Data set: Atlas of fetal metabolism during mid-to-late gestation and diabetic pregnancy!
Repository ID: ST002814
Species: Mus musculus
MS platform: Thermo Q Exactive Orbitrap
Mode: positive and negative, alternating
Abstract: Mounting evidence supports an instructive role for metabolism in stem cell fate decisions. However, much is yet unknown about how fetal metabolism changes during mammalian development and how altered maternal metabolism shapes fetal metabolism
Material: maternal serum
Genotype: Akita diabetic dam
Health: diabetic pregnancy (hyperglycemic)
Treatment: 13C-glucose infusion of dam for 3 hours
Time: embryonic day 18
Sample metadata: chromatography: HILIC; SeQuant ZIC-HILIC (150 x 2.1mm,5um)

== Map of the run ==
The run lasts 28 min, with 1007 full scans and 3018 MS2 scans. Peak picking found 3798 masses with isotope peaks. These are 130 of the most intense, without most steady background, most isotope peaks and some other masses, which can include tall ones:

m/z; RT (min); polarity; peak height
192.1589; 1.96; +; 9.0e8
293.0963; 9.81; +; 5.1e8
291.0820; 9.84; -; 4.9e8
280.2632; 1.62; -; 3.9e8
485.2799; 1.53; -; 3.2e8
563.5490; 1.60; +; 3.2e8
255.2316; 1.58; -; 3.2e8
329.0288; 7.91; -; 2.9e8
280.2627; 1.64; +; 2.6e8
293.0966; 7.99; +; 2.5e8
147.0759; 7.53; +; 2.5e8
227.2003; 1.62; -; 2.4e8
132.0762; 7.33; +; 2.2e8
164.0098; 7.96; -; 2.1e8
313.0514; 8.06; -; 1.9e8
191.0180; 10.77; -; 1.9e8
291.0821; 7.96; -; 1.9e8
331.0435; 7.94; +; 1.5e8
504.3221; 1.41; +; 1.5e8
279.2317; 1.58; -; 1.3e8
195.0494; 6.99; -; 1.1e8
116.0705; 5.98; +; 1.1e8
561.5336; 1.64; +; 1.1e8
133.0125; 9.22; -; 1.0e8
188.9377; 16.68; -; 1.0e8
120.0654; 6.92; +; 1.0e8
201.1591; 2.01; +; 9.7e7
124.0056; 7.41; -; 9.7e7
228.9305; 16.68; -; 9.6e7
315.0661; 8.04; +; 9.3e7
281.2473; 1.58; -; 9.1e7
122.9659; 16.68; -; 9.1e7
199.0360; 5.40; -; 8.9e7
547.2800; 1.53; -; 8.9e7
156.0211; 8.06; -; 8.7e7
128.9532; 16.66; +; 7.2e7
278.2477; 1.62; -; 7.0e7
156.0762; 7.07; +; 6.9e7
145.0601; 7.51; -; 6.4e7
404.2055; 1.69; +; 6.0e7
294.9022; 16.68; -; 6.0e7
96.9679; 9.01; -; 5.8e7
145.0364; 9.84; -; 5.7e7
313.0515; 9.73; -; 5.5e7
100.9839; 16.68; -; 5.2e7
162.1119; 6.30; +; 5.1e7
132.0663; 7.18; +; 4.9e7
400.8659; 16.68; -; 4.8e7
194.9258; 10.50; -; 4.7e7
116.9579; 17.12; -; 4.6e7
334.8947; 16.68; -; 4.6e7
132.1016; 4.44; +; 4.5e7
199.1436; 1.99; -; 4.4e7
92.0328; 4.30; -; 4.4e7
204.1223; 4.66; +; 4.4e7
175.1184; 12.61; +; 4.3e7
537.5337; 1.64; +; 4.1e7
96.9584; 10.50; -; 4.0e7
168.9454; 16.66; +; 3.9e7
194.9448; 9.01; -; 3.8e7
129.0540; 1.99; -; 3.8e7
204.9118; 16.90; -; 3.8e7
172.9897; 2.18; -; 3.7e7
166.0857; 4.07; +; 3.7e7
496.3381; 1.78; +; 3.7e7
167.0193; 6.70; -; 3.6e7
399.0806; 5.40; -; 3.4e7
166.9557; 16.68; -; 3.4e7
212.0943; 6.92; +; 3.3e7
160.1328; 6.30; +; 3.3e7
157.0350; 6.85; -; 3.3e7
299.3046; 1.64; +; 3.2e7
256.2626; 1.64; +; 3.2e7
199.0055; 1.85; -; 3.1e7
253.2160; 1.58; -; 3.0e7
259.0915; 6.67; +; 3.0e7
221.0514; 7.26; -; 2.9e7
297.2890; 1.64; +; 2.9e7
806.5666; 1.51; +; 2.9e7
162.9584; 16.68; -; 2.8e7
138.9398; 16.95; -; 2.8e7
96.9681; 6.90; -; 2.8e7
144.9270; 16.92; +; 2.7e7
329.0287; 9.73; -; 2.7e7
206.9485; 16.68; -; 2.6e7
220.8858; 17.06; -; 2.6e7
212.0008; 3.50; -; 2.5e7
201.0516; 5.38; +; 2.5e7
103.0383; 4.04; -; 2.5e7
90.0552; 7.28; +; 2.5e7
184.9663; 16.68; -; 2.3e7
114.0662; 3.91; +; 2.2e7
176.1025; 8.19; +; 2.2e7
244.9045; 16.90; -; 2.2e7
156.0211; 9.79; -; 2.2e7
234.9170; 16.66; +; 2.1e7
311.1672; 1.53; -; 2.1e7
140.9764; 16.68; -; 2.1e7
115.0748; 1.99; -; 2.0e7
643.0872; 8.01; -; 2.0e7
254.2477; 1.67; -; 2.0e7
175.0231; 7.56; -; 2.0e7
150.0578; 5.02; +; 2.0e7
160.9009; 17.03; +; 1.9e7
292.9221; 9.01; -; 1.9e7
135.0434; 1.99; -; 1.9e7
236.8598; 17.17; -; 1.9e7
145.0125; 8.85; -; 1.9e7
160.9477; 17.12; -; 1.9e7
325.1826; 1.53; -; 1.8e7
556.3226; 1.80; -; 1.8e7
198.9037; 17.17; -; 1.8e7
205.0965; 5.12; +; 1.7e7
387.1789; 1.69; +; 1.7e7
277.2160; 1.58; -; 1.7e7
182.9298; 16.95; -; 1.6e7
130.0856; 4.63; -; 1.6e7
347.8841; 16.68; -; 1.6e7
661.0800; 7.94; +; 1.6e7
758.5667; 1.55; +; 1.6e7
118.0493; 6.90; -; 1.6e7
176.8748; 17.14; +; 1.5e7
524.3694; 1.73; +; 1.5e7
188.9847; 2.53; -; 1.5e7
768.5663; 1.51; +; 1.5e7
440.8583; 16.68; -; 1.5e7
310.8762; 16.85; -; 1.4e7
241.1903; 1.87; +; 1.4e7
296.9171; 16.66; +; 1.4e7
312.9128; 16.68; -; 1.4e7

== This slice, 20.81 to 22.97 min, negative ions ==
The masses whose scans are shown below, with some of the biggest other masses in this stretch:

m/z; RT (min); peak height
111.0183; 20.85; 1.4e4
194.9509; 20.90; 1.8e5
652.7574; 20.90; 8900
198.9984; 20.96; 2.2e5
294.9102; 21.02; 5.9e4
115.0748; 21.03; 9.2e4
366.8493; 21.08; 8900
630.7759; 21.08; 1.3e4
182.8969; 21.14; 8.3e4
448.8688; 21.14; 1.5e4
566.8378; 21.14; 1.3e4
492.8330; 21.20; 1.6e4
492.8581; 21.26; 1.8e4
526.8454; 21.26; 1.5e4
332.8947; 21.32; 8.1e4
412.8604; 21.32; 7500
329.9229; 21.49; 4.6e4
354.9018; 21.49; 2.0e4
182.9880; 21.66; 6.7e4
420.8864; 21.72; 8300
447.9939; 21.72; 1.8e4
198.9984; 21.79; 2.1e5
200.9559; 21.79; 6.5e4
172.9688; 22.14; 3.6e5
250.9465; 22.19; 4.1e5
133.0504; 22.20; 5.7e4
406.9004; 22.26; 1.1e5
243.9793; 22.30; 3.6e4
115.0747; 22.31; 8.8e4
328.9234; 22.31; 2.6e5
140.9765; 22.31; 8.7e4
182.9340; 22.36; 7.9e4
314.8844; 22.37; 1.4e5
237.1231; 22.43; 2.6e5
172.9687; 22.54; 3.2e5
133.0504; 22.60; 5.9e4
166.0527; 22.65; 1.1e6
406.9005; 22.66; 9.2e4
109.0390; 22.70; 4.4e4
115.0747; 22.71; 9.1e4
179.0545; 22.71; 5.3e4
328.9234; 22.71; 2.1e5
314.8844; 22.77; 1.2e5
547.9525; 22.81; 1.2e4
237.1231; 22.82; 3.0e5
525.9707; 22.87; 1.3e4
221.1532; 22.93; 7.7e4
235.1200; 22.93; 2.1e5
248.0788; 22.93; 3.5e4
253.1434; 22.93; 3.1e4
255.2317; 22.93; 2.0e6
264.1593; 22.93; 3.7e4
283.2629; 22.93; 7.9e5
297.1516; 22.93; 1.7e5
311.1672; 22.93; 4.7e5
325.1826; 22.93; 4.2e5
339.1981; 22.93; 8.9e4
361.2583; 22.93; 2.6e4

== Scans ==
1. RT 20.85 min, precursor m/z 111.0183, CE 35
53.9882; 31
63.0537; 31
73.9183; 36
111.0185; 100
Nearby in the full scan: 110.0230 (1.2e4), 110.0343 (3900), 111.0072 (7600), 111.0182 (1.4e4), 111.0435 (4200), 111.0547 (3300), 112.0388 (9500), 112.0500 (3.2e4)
Composition C4H3N2O2-; not identified further. A better scan would help confirm this. The spectrum may be mixed.

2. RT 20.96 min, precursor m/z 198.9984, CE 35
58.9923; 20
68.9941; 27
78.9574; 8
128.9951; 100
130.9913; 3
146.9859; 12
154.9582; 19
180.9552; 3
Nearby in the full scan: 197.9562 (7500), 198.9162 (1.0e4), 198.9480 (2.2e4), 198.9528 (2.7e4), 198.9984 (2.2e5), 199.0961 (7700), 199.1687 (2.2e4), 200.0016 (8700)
Candidate ion formulas, none certain: C4H8O7P- 0.45.

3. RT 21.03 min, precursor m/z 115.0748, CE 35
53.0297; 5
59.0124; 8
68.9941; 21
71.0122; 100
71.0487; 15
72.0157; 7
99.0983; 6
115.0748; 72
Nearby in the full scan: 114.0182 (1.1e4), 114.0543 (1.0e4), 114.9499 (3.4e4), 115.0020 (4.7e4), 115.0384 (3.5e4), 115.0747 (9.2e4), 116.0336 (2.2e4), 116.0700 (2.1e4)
Candidate ion formulas, none certain: C6H11O2- 0.70. The first would be C6H12O2 as [M-H]-. If C6H11O2-: fragment formulas: 71.0487 C4H7O-, 71.0122 C3H3O2-, 59.0124 C2H3O2-. The spectrum may be mixed.

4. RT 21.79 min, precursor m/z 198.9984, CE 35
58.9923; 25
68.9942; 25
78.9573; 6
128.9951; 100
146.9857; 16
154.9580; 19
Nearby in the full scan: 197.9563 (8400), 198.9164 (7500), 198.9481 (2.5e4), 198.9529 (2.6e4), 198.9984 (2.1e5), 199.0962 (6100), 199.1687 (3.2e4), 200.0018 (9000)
Candidate ion formulas, none certain: C4H8O7P- 0.36.

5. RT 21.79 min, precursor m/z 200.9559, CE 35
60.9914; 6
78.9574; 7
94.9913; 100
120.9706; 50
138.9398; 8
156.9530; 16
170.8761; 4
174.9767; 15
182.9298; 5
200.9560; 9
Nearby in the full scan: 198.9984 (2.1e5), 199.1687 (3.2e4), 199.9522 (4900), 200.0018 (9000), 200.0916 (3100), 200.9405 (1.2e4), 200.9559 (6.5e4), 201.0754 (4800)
Reads as inorganic or metal-containing ion. (p = 0.80)

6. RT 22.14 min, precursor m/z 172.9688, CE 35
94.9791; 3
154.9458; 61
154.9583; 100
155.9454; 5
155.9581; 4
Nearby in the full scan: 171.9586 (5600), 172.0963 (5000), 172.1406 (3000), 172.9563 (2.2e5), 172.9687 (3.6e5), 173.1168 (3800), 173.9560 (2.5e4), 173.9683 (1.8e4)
Reads as inorganic or metal-containing ion. (p = 0.80)

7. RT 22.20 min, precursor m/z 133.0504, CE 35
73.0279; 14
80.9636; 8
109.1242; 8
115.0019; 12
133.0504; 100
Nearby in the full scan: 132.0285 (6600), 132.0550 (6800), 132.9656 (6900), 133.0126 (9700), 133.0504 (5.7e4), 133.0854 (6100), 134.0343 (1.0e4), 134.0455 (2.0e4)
Ion formula probably C5H9O4-. A better scan would help confirm this.

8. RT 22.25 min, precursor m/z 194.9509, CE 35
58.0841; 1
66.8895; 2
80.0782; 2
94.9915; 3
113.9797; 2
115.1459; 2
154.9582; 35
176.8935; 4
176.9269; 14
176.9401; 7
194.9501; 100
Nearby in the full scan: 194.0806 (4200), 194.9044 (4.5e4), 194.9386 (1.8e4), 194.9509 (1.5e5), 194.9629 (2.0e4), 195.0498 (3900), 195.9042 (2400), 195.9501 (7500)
Reads as inorganic or metal-containing ion. (p = 0.80)

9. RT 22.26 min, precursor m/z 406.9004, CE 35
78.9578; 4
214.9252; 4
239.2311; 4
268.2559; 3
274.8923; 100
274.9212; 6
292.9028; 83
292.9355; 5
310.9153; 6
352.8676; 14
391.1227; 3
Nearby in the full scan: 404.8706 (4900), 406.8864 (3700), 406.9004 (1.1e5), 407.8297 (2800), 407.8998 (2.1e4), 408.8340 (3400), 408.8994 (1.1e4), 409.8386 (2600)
Reads as inorganic or metal-containing ion. (p = 0.80)

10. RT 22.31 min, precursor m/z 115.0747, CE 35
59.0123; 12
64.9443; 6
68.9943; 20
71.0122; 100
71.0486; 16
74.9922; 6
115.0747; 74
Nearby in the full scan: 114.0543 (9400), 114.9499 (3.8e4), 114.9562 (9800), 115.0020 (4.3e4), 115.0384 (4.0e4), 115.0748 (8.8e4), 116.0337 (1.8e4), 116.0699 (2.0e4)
Candidate ion formulas, none certain: C6H11O2- 0.68. The first would be C6H12O2 as [M-H]-. If C6H11O2-: fragments: 71.0122 C3H3O2-, 59.0123 C2H3O2-. The spectrum may be mixed.

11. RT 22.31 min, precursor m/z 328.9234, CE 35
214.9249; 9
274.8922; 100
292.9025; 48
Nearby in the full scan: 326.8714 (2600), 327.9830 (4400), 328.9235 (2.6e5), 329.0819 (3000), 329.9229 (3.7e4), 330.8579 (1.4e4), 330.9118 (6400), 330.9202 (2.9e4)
Reads as inorganic or metal-containing ion. (p = 0.80)

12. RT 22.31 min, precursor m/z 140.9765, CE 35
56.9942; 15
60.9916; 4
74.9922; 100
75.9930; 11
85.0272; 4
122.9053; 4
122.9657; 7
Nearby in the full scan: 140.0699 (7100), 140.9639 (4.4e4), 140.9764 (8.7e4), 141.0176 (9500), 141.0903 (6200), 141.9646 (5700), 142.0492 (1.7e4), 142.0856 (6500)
Candidate ion formulas, none certain: C3H6ClO2S- 0.10.

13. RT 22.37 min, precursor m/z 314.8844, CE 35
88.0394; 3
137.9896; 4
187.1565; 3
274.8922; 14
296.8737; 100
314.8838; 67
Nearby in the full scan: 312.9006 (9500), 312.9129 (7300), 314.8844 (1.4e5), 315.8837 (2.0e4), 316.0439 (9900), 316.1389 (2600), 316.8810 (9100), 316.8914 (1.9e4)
Reads as inorganic or metal-containing ion. (p = 0.65)

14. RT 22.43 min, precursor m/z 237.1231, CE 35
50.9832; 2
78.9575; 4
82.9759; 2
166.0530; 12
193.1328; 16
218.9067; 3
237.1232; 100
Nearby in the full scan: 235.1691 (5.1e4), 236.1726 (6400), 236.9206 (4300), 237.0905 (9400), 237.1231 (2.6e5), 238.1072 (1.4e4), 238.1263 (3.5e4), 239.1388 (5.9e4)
Ion formula probably C12H17N2O3-. A better scan would help confirm this.

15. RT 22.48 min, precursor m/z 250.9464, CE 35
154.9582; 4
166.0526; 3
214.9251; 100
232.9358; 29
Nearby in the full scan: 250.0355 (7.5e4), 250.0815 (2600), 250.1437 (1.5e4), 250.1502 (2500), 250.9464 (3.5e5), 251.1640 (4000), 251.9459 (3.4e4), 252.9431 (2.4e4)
Reads as inorganic or metal-containing ion. (p = 0.80)

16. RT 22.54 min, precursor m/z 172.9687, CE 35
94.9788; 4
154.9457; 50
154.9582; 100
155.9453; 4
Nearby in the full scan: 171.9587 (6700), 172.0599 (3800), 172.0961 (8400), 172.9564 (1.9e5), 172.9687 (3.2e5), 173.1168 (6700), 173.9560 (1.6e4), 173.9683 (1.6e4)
Reads as inorganic or metal-containing ion. (p = 0.80)

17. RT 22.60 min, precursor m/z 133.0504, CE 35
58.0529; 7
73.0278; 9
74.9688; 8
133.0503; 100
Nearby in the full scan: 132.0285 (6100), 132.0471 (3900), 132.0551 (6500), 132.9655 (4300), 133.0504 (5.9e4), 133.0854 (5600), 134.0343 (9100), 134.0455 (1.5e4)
Ion formula probably C5H9O4-. A better scan would help confirm this.

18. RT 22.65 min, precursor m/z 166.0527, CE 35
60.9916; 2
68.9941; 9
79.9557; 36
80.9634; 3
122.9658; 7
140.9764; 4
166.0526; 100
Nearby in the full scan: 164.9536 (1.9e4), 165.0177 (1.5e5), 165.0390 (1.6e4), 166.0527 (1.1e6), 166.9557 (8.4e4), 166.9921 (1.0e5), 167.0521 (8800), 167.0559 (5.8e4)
Candidate ion formulas, none certain: C5H12NO3S- 0.48.

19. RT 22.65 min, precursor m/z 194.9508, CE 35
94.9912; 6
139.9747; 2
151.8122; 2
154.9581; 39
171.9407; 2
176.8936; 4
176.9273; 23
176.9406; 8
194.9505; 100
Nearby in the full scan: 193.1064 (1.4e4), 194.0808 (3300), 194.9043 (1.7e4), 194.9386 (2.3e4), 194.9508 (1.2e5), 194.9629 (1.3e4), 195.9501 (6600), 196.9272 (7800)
Reads as inorganic or metal-containing ion. (p = 0.80)

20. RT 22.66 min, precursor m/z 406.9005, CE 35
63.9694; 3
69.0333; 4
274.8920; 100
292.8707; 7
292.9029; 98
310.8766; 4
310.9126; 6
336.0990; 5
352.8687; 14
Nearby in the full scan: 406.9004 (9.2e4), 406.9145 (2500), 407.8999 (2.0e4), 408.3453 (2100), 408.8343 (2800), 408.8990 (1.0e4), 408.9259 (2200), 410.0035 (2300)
Reads as inorganic or metal-containing ion. (p = 0.80)

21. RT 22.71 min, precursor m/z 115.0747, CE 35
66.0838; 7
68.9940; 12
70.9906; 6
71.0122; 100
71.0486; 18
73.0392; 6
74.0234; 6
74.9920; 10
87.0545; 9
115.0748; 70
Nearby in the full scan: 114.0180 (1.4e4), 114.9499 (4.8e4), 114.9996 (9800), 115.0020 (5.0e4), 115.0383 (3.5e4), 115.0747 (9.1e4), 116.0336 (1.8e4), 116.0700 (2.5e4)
Ion formula probably C6H11O2-. A better scan would help confirm this. (p = 0.83) The spectrum may be mixed.
Annotated peaks: 115.0748: C6H11O2- precursor | 71.0486: C4H7O- (C2H4O lost) | 71.0122: C3H3O2- (C3H8 lost)
Candidates for C6H12O2 [M-H]-, with the chance of each: 23% 4-Methylvaleric acid, CC(C)CCC(=O)O | 12% 2-ethylbutyric acid, CCC(CC)C(=O)O | 8% hexanoate, CCCCCC(=O)O | 3% 2-Methylvaleric Acid, CCCC(C)C(=O)O | 54% none of these

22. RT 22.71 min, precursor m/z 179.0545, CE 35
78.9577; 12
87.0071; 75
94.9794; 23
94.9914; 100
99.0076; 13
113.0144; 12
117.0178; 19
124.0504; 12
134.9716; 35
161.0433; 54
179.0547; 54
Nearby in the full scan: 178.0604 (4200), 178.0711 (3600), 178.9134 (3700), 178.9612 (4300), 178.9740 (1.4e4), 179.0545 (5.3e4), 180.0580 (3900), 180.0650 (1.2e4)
Composition C6H11O6-; not identified further.

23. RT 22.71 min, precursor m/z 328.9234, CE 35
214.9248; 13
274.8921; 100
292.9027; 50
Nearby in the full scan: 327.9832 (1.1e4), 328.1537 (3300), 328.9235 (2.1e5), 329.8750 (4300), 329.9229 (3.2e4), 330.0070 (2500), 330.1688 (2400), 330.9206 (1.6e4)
Reads as inorganic or metal-containing ion. (p = 0.80)

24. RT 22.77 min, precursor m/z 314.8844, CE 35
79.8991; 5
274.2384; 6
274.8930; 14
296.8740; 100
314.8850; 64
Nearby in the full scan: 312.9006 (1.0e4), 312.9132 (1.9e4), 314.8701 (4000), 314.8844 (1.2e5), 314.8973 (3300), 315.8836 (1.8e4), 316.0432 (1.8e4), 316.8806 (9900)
Reads as inorganic or metal-containing ion. (p = 0.65)

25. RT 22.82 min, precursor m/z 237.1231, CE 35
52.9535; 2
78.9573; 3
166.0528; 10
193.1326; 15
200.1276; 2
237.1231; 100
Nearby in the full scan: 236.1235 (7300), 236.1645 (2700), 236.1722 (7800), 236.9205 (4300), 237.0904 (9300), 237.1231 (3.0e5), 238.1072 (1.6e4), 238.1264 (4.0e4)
Ion formula probably C12H17N2O3-. A better scan would help confirm this. (p = 0.87).
Annotated peaks: 237.1231: C12H17N2O3- precursor | 193.1326: C11H17N2O- (CO2 lost)

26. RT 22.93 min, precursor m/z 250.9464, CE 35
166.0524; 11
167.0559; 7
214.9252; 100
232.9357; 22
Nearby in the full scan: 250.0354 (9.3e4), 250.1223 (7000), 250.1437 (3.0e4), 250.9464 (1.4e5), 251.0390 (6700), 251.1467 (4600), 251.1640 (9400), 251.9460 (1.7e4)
Reads as inorganic or metal-containing ion. (p = 0.80)

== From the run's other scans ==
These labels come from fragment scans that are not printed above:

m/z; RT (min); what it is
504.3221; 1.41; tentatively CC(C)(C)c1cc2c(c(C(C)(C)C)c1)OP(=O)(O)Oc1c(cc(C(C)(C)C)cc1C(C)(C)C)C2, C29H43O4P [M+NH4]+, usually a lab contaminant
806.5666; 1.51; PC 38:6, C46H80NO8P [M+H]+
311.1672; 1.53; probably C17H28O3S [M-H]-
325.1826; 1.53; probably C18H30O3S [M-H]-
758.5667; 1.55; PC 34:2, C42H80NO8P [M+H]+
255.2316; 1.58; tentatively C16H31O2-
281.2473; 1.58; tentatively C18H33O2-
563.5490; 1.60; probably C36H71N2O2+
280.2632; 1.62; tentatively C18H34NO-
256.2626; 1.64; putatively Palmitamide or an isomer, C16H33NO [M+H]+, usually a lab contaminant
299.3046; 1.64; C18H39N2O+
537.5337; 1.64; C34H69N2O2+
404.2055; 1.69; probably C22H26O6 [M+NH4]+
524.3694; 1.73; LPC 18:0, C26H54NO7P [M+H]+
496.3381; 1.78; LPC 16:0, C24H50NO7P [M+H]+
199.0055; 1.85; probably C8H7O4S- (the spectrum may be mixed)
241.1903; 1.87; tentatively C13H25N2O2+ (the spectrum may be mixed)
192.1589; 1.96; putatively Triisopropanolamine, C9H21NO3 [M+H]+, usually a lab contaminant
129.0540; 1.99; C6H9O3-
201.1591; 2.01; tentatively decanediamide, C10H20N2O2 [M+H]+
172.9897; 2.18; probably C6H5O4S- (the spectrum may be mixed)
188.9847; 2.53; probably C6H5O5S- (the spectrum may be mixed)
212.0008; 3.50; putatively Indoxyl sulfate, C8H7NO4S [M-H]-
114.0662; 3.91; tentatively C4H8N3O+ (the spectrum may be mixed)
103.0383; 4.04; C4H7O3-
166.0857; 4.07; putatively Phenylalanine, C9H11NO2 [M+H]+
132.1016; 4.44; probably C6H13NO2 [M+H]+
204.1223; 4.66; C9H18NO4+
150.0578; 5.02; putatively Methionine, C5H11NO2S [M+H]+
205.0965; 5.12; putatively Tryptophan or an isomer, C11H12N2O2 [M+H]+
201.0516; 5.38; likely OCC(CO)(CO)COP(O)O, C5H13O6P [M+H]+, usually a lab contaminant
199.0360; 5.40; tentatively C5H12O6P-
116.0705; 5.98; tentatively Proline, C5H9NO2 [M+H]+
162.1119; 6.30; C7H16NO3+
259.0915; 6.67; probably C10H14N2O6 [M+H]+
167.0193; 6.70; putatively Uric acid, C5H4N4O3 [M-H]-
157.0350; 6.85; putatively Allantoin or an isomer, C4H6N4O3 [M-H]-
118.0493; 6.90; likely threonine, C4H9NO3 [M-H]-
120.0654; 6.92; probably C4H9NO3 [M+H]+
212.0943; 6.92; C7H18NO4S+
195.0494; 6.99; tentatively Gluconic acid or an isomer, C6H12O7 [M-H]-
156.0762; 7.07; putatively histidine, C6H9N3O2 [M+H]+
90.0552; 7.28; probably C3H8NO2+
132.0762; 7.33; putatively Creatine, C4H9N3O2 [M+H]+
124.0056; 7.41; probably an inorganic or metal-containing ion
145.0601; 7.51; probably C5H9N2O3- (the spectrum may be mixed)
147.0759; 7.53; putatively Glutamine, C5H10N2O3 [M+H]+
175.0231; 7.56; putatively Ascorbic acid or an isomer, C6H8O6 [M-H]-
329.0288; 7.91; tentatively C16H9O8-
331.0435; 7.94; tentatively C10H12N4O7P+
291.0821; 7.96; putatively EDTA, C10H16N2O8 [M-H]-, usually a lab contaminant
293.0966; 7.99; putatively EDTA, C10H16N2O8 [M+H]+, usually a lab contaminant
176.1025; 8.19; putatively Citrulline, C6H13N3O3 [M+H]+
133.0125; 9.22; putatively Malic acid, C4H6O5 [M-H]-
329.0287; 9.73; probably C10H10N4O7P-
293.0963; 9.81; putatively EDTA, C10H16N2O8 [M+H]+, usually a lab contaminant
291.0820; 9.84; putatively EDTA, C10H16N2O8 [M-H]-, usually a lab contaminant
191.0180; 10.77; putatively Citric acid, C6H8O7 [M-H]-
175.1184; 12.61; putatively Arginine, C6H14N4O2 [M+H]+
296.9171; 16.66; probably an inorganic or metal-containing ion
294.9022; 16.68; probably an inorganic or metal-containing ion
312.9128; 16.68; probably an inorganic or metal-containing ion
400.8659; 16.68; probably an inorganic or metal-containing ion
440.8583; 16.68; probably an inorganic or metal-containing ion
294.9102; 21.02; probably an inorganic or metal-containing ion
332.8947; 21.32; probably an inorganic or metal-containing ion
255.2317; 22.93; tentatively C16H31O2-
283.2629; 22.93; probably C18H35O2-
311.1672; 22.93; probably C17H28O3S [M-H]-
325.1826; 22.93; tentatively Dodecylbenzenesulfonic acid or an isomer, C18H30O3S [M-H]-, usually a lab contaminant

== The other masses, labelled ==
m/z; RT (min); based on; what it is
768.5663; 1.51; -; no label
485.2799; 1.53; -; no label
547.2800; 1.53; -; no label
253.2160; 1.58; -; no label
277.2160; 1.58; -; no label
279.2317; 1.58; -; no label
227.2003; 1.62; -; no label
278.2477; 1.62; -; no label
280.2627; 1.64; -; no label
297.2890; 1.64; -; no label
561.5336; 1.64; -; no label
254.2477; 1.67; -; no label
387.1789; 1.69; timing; probably [M+H]+ of the molecule that gives 404.2055 (C22H26O6)
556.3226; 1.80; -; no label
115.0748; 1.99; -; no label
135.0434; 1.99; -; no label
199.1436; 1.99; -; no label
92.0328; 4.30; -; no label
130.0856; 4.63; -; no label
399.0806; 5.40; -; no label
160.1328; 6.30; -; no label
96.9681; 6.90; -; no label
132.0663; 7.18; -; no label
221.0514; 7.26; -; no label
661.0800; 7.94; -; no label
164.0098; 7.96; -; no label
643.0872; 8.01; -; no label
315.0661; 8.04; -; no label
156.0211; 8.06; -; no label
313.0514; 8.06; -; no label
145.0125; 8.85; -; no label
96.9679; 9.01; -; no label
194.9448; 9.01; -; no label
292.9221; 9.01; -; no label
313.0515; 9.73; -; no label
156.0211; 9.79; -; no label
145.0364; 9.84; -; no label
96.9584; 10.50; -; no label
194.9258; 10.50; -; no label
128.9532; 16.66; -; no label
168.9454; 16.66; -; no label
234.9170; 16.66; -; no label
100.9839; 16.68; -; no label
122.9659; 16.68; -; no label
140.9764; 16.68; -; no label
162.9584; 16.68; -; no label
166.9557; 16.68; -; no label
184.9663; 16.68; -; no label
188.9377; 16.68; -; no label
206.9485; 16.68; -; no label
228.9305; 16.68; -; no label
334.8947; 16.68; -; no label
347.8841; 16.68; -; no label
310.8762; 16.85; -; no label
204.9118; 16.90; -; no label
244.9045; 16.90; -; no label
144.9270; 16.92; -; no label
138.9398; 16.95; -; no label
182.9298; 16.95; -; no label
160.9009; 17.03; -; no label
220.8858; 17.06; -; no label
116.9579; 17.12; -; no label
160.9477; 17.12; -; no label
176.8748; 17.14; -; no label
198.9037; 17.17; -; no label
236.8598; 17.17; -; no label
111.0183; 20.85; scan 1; probably C4H3N2O2- (the spectrum may be mixed)
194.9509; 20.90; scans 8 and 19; probably an inorganic or metal-containing ion
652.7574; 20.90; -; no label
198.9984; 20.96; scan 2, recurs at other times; no label (perhaps background, or a peak's tail)
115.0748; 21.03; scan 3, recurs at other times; no label (perhaps background, or a peak's tail)
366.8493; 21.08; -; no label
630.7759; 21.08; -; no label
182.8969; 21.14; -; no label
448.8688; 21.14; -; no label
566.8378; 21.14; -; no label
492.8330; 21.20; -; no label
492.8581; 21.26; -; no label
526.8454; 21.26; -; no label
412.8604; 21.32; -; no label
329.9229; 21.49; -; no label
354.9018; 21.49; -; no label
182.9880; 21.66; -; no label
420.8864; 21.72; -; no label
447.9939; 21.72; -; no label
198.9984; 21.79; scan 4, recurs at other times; no label (perhaps background, or a peak's tail)
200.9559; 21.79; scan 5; probably an inorganic or metal-containing ion
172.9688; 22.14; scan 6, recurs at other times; probably an inorganic or metal-containing ion (perhaps background, or a peak's tail)
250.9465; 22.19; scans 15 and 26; probably an inorganic or metal-containing ion
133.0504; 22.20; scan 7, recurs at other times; tentatively C5H9O4- (perhaps background, or a peak's tail)
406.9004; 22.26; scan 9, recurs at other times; probably an inorganic or metal-containing ion (perhaps background, or a peak's tail)
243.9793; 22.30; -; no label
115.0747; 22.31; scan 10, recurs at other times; no label (perhaps background, or a peak's tail)
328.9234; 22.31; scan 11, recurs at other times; probably an inorganic or metal-containing ion (perhaps background, or a peak's tail)
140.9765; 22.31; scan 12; no label
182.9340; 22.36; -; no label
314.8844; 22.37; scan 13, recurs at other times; probably an inorganic or metal-containing ion (perhaps background, or a peak's tail)
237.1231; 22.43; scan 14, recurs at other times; tentatively C12H17N2O3- (perhaps background, or a peak's tail)
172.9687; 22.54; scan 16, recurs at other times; probably an inorganic or metal-containing ion (perhaps background, or a peak's tail)
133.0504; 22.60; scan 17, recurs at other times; tentatively C5H9O4- (perhaps background, or a peak's tail)
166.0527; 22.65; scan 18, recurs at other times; no label (perhaps background, or a peak's tail)
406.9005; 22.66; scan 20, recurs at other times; probably an inorganic or metal-containing ion (perhaps background, or a peak's tail)
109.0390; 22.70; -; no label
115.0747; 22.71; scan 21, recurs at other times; tentatively C6H11O2- (the spectrum may be mixed) (perhaps background, or a peak's tail)
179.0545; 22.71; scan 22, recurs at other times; probably C6H11O6- (perhaps background, or a peak's tail)
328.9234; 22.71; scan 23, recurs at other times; probably an inorganic or metal-containing ion (perhaps background, or a peak's tail)
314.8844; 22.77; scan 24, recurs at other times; probably an inorganic or metal-containing ion (perhaps background, or a peak's tail)
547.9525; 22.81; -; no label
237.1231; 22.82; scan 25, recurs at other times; tentatively C12H17N2O3- (perhaps background, or a peak's tail)
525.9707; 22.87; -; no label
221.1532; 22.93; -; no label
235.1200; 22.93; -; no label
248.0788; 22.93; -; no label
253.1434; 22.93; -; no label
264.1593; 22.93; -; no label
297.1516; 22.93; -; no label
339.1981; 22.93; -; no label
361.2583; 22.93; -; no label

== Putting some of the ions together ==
- At 1.69 min, 2 masses probably come from one molecule, C22H26O6: 404.2055 [M+NH4]+ and 387.1789 [M+H]+.